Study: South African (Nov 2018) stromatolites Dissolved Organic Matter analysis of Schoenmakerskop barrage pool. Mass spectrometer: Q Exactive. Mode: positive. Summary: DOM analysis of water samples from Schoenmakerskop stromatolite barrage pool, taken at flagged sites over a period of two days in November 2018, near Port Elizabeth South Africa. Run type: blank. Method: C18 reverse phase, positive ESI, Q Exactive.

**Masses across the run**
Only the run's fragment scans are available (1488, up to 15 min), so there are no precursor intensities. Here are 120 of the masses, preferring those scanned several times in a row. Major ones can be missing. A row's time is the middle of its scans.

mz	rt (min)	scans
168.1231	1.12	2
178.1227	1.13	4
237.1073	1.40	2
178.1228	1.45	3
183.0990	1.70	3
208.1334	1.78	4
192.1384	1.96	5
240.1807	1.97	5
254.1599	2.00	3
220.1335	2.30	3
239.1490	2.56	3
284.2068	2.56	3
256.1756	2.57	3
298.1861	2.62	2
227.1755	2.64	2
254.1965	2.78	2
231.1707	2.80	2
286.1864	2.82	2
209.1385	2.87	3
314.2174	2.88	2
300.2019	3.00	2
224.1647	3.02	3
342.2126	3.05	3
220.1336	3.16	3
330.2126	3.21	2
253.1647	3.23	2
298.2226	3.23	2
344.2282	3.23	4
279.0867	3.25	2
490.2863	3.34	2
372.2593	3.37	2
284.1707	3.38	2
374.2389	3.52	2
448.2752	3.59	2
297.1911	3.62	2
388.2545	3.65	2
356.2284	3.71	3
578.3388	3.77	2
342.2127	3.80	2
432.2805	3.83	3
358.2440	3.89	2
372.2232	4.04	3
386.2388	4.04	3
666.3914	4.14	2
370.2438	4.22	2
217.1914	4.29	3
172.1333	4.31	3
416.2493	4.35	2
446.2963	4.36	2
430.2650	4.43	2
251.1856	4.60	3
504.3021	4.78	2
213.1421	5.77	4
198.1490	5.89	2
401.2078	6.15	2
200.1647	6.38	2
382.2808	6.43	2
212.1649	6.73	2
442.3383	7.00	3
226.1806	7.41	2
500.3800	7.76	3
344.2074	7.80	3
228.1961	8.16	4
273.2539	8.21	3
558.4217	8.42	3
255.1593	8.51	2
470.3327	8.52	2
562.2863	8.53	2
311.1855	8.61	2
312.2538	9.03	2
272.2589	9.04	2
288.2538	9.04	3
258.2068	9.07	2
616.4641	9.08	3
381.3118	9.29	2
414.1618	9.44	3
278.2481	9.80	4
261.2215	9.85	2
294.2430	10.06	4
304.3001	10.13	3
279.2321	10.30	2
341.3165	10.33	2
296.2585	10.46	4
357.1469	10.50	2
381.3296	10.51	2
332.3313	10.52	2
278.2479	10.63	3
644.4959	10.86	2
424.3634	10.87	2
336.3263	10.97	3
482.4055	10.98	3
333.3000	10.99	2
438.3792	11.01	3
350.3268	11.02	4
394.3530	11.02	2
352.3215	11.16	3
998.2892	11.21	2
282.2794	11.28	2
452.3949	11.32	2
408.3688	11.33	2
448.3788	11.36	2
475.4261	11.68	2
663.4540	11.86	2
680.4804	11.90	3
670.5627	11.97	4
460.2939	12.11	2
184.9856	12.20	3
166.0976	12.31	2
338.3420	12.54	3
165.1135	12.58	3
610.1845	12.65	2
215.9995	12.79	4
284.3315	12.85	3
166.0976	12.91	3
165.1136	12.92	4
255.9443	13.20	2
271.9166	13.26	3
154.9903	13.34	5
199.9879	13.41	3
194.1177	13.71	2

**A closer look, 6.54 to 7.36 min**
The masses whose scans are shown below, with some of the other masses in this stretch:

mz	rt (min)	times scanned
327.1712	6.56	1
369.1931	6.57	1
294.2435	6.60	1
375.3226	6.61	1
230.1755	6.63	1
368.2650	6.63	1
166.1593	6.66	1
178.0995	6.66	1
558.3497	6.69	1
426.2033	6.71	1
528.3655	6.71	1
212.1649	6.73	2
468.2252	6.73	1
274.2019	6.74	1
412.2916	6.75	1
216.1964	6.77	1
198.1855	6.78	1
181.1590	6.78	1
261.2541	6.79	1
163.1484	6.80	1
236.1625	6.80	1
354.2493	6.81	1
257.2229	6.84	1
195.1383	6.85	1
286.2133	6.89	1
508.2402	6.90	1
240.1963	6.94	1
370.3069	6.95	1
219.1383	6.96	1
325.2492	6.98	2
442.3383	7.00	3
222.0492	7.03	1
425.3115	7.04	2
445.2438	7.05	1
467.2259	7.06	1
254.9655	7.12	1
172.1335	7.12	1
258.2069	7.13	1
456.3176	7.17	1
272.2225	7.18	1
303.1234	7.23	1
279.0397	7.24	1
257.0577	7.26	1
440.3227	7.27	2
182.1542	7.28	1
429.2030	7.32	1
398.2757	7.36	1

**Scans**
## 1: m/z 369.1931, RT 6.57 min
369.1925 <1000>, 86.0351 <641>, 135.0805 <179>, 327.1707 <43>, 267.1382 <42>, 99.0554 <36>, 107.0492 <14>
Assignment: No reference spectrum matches. Candidate ion formulas, none certain: C20H25N4O3+, score 0.31. Low-mass fragments fit 135.0805 C9H11O+, 99.0554 C4H7N2O+.

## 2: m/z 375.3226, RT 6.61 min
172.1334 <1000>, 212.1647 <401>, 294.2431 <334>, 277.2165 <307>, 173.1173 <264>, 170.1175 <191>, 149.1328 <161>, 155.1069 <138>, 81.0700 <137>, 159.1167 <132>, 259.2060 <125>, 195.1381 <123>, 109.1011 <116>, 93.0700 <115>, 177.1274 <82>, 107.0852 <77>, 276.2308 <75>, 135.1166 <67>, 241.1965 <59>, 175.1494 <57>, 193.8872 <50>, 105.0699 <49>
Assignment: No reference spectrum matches. Candidate ion formulas, none certain: C20H43N2O4+, score 0.11. Low-mass fragments fit 173.1173 C9H17O3+, 172.1334 C9H18NO2+, 170.1175 C9H16NO2+, 159.1167 C12H15+, 155.1069 C9H15O2+, 149.1328 C11H17+, 135.1166 C10H15+, 109.1011 C8H13+, 107.0852 C8H11+, 93.0700 C7H9+, 81.0700 C6H9+.

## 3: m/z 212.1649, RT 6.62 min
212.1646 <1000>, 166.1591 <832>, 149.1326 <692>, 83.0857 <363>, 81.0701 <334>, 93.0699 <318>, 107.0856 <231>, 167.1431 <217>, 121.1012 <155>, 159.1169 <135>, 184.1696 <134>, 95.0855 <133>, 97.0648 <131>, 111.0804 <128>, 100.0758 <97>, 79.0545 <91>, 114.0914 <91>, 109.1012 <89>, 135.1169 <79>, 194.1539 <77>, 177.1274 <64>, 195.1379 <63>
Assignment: Composition C12H22NO2+; not identified further.
Fragment ions: 79.0545 = C6H7+ | 81.0701 = C6H9+ | 83.0857 = C6H11+ | 93.0699 = C7H9+ | 95.0855 = C7H11+ | 97.0648 = C6H9O+ | 100.0758 = C5H10NO+ | 107.0856 = C8H11+ | 109.1012 = C8H13+ | 111.0804 = C7H11O+ | 114.0914 = C6H12NO+ (C6H10O lost) | 121.1012 = C9H13+ (C3H9NO2 lost) | 135.1169 = C10H15+ (C2H7NO2 lost) | 149.1326 = C11H17+ (CH5NO2 lost) | 159.1169 = C12H15+ (2 H2O + NH3 lost) | 166.1591 = C11H20N+ (CH2O2 lost) | 167.1431 = C11H19O+ (CH3NO lost) | 177.1274 = C12H17O+ (H2O + NH3 lost) | 184.1696 = C11H22NO+ (CO lost) | 194.1539 = C12H20NO+ (H2O lost) | 195.1379 = C12H19O2+ (NH3 lost) | 212.1646 = precursor

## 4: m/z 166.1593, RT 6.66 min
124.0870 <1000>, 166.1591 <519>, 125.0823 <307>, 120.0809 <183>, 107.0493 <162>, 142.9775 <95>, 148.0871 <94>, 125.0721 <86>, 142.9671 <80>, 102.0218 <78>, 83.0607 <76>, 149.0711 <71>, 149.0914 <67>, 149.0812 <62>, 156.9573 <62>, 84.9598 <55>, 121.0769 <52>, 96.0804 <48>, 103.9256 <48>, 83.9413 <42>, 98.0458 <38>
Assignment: Ion formula probably C11H20N+. This scan alone may not settle the call. Some main peaks are unassigned, so the spectrum may be mixed.

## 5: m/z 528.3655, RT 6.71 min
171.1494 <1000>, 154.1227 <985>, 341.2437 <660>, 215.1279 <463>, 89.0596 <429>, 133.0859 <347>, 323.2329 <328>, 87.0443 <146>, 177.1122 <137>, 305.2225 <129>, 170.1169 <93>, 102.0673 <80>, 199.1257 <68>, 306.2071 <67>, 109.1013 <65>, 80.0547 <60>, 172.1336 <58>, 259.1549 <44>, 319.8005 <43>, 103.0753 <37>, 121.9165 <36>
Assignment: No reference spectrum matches. Candidate ion formulas, none certain: C27H50N3O7+, score 0.11. Low-mass fragments fit 172.1336 C9H18NO2+, 171.1494 C9H19N2O+, 154.1227 C9H16NO+, 133.0859 C6H13O3+, 109.1013 C8H13+, 89.0596 C4H9O2+, 87.0443 C4H7O2+.

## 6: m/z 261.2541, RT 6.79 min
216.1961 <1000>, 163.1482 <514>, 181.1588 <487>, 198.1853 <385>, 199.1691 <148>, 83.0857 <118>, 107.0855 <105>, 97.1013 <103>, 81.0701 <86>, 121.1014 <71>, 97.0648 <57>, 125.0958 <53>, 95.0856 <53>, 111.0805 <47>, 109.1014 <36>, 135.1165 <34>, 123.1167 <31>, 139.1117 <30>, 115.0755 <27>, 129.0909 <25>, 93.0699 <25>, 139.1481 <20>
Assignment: Ion formula probably C14H33N2O2+.
Fragment ions: 81.0701 = C6H9+ | 83.0857 = C6H11+ | 95.0856 = C7H11+ | 97.0648 = C6H9O+ | 97.1013 = C7H13+ | 107.0855 = C8H11+ | 111.0805 = C7H11O+ | 121.1014 = C9H13+ | 125.0958 = C8H13O+ | 198.1853 = C12H24NO+ | 216.1961 = C12H26NO2+ (C2H7N lost)

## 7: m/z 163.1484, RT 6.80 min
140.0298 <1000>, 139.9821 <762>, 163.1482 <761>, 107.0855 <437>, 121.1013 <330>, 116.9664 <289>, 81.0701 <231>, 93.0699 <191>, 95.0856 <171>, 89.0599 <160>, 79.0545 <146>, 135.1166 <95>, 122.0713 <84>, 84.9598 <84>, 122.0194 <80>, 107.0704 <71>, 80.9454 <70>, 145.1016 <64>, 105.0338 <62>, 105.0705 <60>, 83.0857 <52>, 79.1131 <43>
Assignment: Composition C12H19+; not identified further. Another ion of the same compound would help confirm this.

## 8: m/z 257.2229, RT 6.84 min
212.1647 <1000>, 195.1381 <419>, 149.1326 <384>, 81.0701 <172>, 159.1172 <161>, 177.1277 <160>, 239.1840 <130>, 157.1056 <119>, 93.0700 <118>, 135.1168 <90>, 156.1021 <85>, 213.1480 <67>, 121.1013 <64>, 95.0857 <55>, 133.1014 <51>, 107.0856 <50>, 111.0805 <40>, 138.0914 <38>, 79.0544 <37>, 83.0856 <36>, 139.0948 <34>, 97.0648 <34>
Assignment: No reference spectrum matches. Candidate ion formulas, none certain: C14H29N2O2+, score 0.08. Neutral losses: C2H7N to 212.1647. Low-mass fragments fit 156.1021 C8H14NO2+, 149.1326 C11H17+, 135.1168 C10H15+, 121.1013 C9H13+, 95.0857 C7H11+, 93.0700 C7H9+, 81.0701 C6H9+.

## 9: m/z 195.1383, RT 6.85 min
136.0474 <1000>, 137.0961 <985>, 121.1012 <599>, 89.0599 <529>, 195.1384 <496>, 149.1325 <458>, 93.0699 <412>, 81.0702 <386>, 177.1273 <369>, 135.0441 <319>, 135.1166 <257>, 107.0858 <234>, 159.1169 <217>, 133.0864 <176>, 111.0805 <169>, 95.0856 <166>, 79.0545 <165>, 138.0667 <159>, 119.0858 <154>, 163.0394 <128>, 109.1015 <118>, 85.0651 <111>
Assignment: Composition C12H19O2+; not identified further.
Fragment ions: 79.0545 = C6H7+ | 81.0702 = C6H9+ | 85.0651 = C5H9O+ | 93.0699 = C7H9+ | 95.0856 = C7H11+ | 107.0858 = C8H11+ (C4H8O2 lost) | 109.1015 = C8H13+ (C4H6O2 lost) | 111.0805 = C7H11O+ (C5H8O lost) | 119.0858 = C9H11+ (C3H8O2 lost) | 121.1012 = C9H13+ (C3H6O2 lost) | 135.1166 = C10H15+ (C2H4O2 lost) | 137.0961 = C9H13O+ (C3H6O lost) | 138.0667 = C8H10O2+• | 149.1325 = C11H17+ (CH2O2 lost) | 159.1169 = C12H15+ (2 H2O lost) | 177.1273 = C12H17O+ (H2O lost) | 195.1384 = precursor

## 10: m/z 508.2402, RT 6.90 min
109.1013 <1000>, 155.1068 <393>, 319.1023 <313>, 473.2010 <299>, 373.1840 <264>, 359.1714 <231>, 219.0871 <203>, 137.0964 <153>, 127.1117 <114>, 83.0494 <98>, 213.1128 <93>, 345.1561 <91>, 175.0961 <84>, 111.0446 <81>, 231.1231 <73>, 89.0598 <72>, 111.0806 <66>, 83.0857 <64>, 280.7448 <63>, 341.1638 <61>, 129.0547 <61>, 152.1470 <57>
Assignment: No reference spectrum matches. No formula scored well. Low-mass fragments fit 155.1068 C9H15O2+, 137.0964 C9H13O+, 129.0547 C6H9O3+, 127.1117 C8H15O+, 111.0806 C7H11O+, 111.0446 C6H7O2+, 109.1013 C8H13+, 89.0598 C4H9O2+, 83.0857 C6H11+, 83.0494 C5H7O+.

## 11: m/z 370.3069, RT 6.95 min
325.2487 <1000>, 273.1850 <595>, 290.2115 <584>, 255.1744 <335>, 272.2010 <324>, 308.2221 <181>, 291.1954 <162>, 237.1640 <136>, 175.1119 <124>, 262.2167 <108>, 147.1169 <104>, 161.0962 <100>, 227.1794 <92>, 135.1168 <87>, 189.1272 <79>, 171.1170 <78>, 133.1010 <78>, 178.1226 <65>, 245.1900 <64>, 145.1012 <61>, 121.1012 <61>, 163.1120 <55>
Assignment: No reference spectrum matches. No formula scored well. Neutral losses: C2H7N to 325.2487. Low-mass fragments fit 163.1120 C11H15O+, 147.1169 C11H15+, 145.1012 C11H13+, 135.1168 C10H15+, 133.1010 C10H13+, 121.1012 C9H13+.

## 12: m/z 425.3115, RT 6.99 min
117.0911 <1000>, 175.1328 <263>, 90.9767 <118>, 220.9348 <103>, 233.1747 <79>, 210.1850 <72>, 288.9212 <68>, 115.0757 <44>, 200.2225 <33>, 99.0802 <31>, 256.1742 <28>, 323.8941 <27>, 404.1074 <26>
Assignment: Tentatively PPG (7), CC(O)COC(C)COC(C)COC(C)COC(C)COC(C)COC(C)CO (C21H44O8, [M+H]+).
Fragment ions: 115.0757 = C6H11O2+ | 117.0911 = C6H13O2+ | 175.1328 = C9H19O3+ | 233.1747 = C12H25O4+
Candidates for C21H44O8 [M+H]+, with the chance of each: PPG (7), CC(O)COC(C)COC(C)COC(C)COC(C)COC(C)COC(C)CO (0.67) | CC(O)COCC(C)OCC(C)OCC(C)OCC(C)OCC(C)OCC(C)O (0.07) | OCCCOCCCOCCCOCCCOCCCOCCCOCCCO (0.06) | not listed (0.20)

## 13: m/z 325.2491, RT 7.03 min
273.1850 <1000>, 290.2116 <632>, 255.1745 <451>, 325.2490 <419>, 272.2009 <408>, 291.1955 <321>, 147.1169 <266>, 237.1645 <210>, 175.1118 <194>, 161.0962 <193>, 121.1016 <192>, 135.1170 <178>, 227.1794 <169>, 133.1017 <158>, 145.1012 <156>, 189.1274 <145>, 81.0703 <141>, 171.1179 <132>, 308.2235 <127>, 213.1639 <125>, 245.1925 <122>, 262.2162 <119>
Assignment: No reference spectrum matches. Candidate ion formulas, none certain: C18H33N2O3+, score 0.43. Neutral losses: NH3 to 308.2235, H2O + NH3 to 290.2116. Low-mass fragments fit 147.1169 C11H15+, 145.1012 C11H13+, 135.1170 C10H15+, 133.1017 C10H13+, 121.1016 C9H13+, 81.0703 C6H9+.

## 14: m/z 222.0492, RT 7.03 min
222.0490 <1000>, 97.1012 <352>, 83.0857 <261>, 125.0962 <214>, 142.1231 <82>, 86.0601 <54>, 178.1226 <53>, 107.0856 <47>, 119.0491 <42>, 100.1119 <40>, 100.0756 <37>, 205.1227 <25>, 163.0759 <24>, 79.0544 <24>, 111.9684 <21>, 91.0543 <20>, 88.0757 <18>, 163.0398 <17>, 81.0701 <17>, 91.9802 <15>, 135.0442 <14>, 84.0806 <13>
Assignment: Likely formula C8H16BrNO ([M+H]+, ion C8H17BrNO+). Likely class: Fatty Acyls.
Fragment ions: 79.0544 = C6H7+ | 81.0701 = C6H9+ | 83.0857 = C6H11+ | 86.0601 = C4H8NO+ | 88.0757 = C4H10NO+ | 97.1012 = C7H13+ | 100.0756 = C5H10NO+ | 100.1119 = C6H14N+ | 107.0856 = C8H11+ | 142.1231 = C8H16NO+ (HBr lost) | 222.0490 = precursor
Candidates for C8H16BrNO [M+H]+, with the chance of each: 8-bromooctanamide, NC(=O)CCCCCCCBr (0.50) | not listed (0.50)

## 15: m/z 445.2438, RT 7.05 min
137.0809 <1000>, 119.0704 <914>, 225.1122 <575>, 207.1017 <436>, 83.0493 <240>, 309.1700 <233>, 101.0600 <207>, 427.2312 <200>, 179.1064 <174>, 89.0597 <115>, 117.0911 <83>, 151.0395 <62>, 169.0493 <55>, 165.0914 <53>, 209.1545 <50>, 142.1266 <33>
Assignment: Ion formula probably C22H37O9+.
Fragment ions: 83.0493 = C5H7O+ | 89.0597 = C4H9O2+ | 101.0600 = C5H9O2+ | 117.0911 = C6H13O2+ | 119.0704 = C5H11O3+ | 137.0809 = C5H13O4+ | 151.0395 = C8H7O3+ | 165.0914 = C10H13O2+ | 169.0493 = C8H9O4+ | 179.1064 = C11H15O2+ | 207.1017 = C12H15O3+ | 209.1545 = C13H21O2+ | 225.1122 = C12H17O4+ | 309.1700 = C17H25O5+

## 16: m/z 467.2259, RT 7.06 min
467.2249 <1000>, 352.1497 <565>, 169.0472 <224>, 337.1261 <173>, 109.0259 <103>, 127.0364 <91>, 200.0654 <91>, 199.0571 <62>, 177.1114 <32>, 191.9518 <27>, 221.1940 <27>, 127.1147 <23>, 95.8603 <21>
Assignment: Ion formula probably C22H36NaO9+. Another ion of the same compound would help confirm this.
Fragment ions: 109.0259 = C4H6NaO2+ | 127.0364 = C4H8NaO3+ | 169.0472 = C6H10NaO4+ | 177.1114 = C8H17O4+ | 199.0571 = C7H12NaO5+ | 337.1261 = C15H22NaO7+ | 352.1497 = C16H25NaO7+• | 467.2249 = precursor

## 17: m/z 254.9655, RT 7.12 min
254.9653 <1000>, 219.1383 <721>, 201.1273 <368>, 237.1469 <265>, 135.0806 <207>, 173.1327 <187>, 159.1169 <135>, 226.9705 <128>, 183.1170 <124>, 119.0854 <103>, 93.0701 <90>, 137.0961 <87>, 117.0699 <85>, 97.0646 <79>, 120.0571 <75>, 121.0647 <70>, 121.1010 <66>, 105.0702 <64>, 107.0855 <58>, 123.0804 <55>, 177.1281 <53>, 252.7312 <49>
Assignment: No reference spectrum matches. No formula scored well. Neutral losses: CO to 226.9705.

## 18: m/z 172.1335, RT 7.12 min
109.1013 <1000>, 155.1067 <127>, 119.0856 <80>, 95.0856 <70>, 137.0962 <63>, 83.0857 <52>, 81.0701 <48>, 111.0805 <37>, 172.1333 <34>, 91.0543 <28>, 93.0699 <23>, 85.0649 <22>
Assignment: Composition C9H18NO2+; not identified further.
Fragment ions: 81.0701 = C6H9+ (C3H9NO2 lost) | 83.0857 = C6H11+ (C3H7NO2 lost) | 95.0856 = C7H11+ (C2H7NO2 lost) | 109.1013 = C8H13+ (CH5NO2 lost) | 119.0856 = C9H11+ (2 H2O + NH3 lost) | 137.0962 = C9H13O+ (H2O + NH3 lost) | 155.1067 = C9H15O2+ (NH3 lost) | 172.1333 = precursor

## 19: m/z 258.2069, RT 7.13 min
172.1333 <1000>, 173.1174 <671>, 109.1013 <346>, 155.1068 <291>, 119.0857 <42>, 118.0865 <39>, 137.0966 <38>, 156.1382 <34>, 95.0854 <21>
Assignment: Composition C14H28NO3+; not identified further.
Fragment ions: 109.1013 = C8H13+ | 119.0857 = C9H11+ | 155.1068 = C9H15O2+ | 172.1333 = C9H18NO2+ (C5H10O lost) | 173.1174 = C9H17O3+ (C5H11N lost)

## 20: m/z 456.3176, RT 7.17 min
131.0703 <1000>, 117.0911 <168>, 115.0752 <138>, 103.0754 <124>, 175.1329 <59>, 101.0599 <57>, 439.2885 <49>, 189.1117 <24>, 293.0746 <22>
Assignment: Likely formula C21H42O9 ([M+NH4]+, ion C21H46NO9+). Likely class: Organooxygen compounds.
Fragment ions: 101.0599 = C5H9O2+ | 103.0754 = C5H11O2+ | 115.0752 = C6H11O2+ | 117.0911 = C6H13O2+ | 131.0703 = C6H11O3+ | 175.1329 = C9H19O3+
Candidates for C21H42O9 [M+NH4]+, with the chance of each: CC(O)COC(C)COC(C)COC(C)COC(C)COC(C)COC(C)C(=O)O (in silico) (0.19) | CC(O)COC(C)COC(C)COC(C)COC(C)COC(C)COCCC(=O)O (0.08) | not listed (0.73)

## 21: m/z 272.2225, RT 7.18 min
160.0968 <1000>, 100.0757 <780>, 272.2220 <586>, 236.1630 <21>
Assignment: Likely formula C15H29NO3 ([M+H]+, ion C15H30NO3+).
Fragment ions: 100.0757 = C5H10NO+ | 160.0968 = C7H14NO3+ | 272.2220 = precursor

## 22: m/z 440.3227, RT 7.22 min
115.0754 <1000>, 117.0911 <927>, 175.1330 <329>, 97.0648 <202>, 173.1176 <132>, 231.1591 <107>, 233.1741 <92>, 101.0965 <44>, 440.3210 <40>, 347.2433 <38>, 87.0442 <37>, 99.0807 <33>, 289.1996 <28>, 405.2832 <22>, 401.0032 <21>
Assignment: Likely formula C21H42O8 ([M+NH4]+, ion C21H46NO8+).
Fragment ions: 97.0648 = C6H9O+ | 101.0965 = C6H13O+ | 115.0754 = C6H11O2+ | 117.0911 = C6H13O2+ | 173.1176 = C9H17O3+ | 175.1330 = C9H19O3+ | 231.1591 = C12H23O4+ | 233.1741 = C12H25O4+ | 440.3210 = precursor
Candidates for C21H42O8 [M+NH4]+, with the chance of each: CC(O)COC(C)COC(C)COC(C)COC(C)COC(C)COCC1CO1 (in silico) (0.13) | not listed (0.87)

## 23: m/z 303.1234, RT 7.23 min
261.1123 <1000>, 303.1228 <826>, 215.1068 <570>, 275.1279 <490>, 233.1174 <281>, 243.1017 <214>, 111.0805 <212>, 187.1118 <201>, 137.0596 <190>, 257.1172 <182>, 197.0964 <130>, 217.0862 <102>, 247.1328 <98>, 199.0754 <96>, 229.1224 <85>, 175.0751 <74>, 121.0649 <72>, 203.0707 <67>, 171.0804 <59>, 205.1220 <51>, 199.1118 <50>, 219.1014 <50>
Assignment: Composition C17H19O5+; not identified further.
Fragment ions: 111.0805 = C7H11O+ | 121.0649 = C8H9O+ | 137.0596 = C8H9O2+ | 171.0804 = C12H11O+ | 175.0751 = C11H11O2+ | 187.1118 = C13H15O+ | 197.0964 = C14H13O+ | 199.0754 = C13H11O2+ | 199.1118 = C14H15O+ | 203.0707 = C12H11O3+ | 205.1220 = C13H17O2+ (C4H2O3 lost) | 215.1068 = C14H15O2+ (C3H4O3 lost) | 217.0862 = C13H13O3+ (C4H6O2 lost) | 219.1014 = C13H15O3+ (C4H4O2 lost) | 229.1224 = C15H17O2+ (C2H2O3 lost) | 233.1174 = C14H17O3+ (C3H2O2 lost) | 243.1017 = C15H15O3+ (C2H4O2 lost) | 247.1328 = C15H19O3+ (C2O2 lost) | 257.1172 = C16H17O3+ (CH2O2 lost) | 261.1123 = C15H17O4+ (C2H2O lost) | 275.1279 = C16H19O4+ (CO lost) | 303.1228 = precursor

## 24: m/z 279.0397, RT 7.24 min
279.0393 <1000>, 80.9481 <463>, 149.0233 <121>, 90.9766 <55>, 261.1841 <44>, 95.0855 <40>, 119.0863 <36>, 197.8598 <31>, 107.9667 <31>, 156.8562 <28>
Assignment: Likely inorganic or metal-containing ion.

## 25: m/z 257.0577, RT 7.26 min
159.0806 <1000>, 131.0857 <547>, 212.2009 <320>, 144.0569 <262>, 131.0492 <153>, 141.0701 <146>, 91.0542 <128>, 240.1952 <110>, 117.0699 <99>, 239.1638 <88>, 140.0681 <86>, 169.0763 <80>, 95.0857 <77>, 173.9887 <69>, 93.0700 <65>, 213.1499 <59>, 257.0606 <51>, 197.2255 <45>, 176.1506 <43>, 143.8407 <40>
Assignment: Ion formula probably C11H14O5P+.
Fragment ions: 91.0542 = C7H7+ | 93.0700 = C7H9+ | 95.0857 = C7H11+ | 117.0699 = C9H9+ | 131.0492 = C9H7O+ | 131.0857 = C10H11+ | 141.0701 = C11H9+ | 144.0569 = C10H8O+• | 159.0806 = C11H11O+ (H3PO4 lost)

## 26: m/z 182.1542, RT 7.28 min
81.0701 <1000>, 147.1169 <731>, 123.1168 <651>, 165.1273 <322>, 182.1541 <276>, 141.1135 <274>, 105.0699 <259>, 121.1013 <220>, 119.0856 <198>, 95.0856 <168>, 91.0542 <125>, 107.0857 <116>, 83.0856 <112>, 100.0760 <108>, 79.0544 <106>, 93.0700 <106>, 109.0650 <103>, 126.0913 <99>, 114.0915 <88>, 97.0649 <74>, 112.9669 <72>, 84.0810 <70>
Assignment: Composition C11H20NO+; not identified further.
Fragment ions: 79.0544 = C6H7+ | 81.0701 = C6H9+ | 83.0856 = C6H11+ (C5H9NO lost) | 84.0810 = C5H10N+ (C6H10O lost) | 91.0542 = C7H7+ | 93.0700 = C7H9+ (C4H11NO lost) | 95.0856 = C7H11+ (C4H9NO lost) | 97.0649 = C6H9O+ (C5H11N lost) | 100.0760 = C5H10NO+ (C6H10 lost) | 105.0699 = C8H9+ | 107.0857 = C8H11+ (C3H9NO lost) | 109.0650 = C7H9O+ (C4H11N lost) | 114.0915 = C6H12NO+ (C5H8 lost) | 119.0856 = C9H11+ | 121.1013 = C9H13+ (C2H7NO lost) | 123.1168 = C9H15+ (C2H5NO lost) | 126.0913 = C7H12NO+ (C4H8 lost) | 147.1169 = C11H15+ (H2O + NH3 lost) | 165.1273 = C11H17O+ (NH3 lost) | 182.1541 = precursor

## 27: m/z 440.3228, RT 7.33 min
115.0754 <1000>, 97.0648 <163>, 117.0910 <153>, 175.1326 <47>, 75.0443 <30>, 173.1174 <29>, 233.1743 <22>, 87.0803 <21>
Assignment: Likely formula C21H42O8 ([M+NH4]+, ion C21H46NO8+).
Fragment ions: 97.0648 = C6H9O+ | 115.0754 = C6H11O2+ | 117.0910 = C6H13O2+ | 175.1326 = C9H19O3+
Candidates for C21H42O8 [M+NH4]+, with the chance of each: CC(O)COC(C)COC(C)COC(C)COC(C)COC(C)COCC1CO1 (in silico) (0.13) | not listed (0.87)

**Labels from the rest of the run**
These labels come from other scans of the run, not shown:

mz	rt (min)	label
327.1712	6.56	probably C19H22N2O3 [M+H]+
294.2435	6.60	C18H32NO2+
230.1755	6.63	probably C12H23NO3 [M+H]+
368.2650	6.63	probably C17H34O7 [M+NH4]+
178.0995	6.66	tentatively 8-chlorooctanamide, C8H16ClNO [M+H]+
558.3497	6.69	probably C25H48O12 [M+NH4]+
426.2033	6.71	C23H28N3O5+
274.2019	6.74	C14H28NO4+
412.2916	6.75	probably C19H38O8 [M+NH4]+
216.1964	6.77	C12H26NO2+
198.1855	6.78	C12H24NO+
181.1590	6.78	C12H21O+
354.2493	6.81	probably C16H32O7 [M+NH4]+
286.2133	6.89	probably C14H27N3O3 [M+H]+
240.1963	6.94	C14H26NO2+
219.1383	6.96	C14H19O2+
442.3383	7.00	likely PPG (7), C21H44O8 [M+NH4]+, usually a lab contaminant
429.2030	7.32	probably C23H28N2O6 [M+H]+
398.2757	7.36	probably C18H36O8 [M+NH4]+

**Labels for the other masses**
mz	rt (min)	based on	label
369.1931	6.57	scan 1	unknown
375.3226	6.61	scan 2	unknown
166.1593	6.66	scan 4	tentatively C11H20N+ (the spectrum may be mixed)
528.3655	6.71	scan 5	unknown
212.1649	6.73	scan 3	C12H22NO2+
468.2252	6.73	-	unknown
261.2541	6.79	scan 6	tentatively C14H33N2O2+
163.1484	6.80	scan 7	probably C12H19+
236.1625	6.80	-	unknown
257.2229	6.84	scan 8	unknown
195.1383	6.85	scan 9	C12H19O2+
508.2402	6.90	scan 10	unknown
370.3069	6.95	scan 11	unknown
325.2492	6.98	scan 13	unknown
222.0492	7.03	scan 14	probably C8H16BrNO [M+H]+
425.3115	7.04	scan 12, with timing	probably [M+H]+ of the molecule that gives 442.3383 (likely PPG (7)), usually a lab contaminant
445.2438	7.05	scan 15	tentatively C22H37O9+
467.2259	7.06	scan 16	tentatively C22H36NaO9+
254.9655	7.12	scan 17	unknown
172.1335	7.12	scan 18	C9H18NO2+
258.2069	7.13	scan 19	C14H28NO3+
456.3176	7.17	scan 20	probably C21H42O9 [M+NH4]+
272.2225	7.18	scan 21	probably C15H29NO3 [M+H]+
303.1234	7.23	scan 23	C17H19O5+
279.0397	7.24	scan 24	probably an inorganic or metal-containing ion
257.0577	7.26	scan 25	tentatively C11H14O5P+
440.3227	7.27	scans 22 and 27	probably C21H42O8 [M+NH4]+
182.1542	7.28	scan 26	C11H20NO+

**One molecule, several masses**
- At 7.00 min, 2 masses probably come from one molecule, likely PPG (7) (C21H44O8), usually a lab contaminant: 442.3383 [M+NH4]+ and 425.3115 [M+H]+.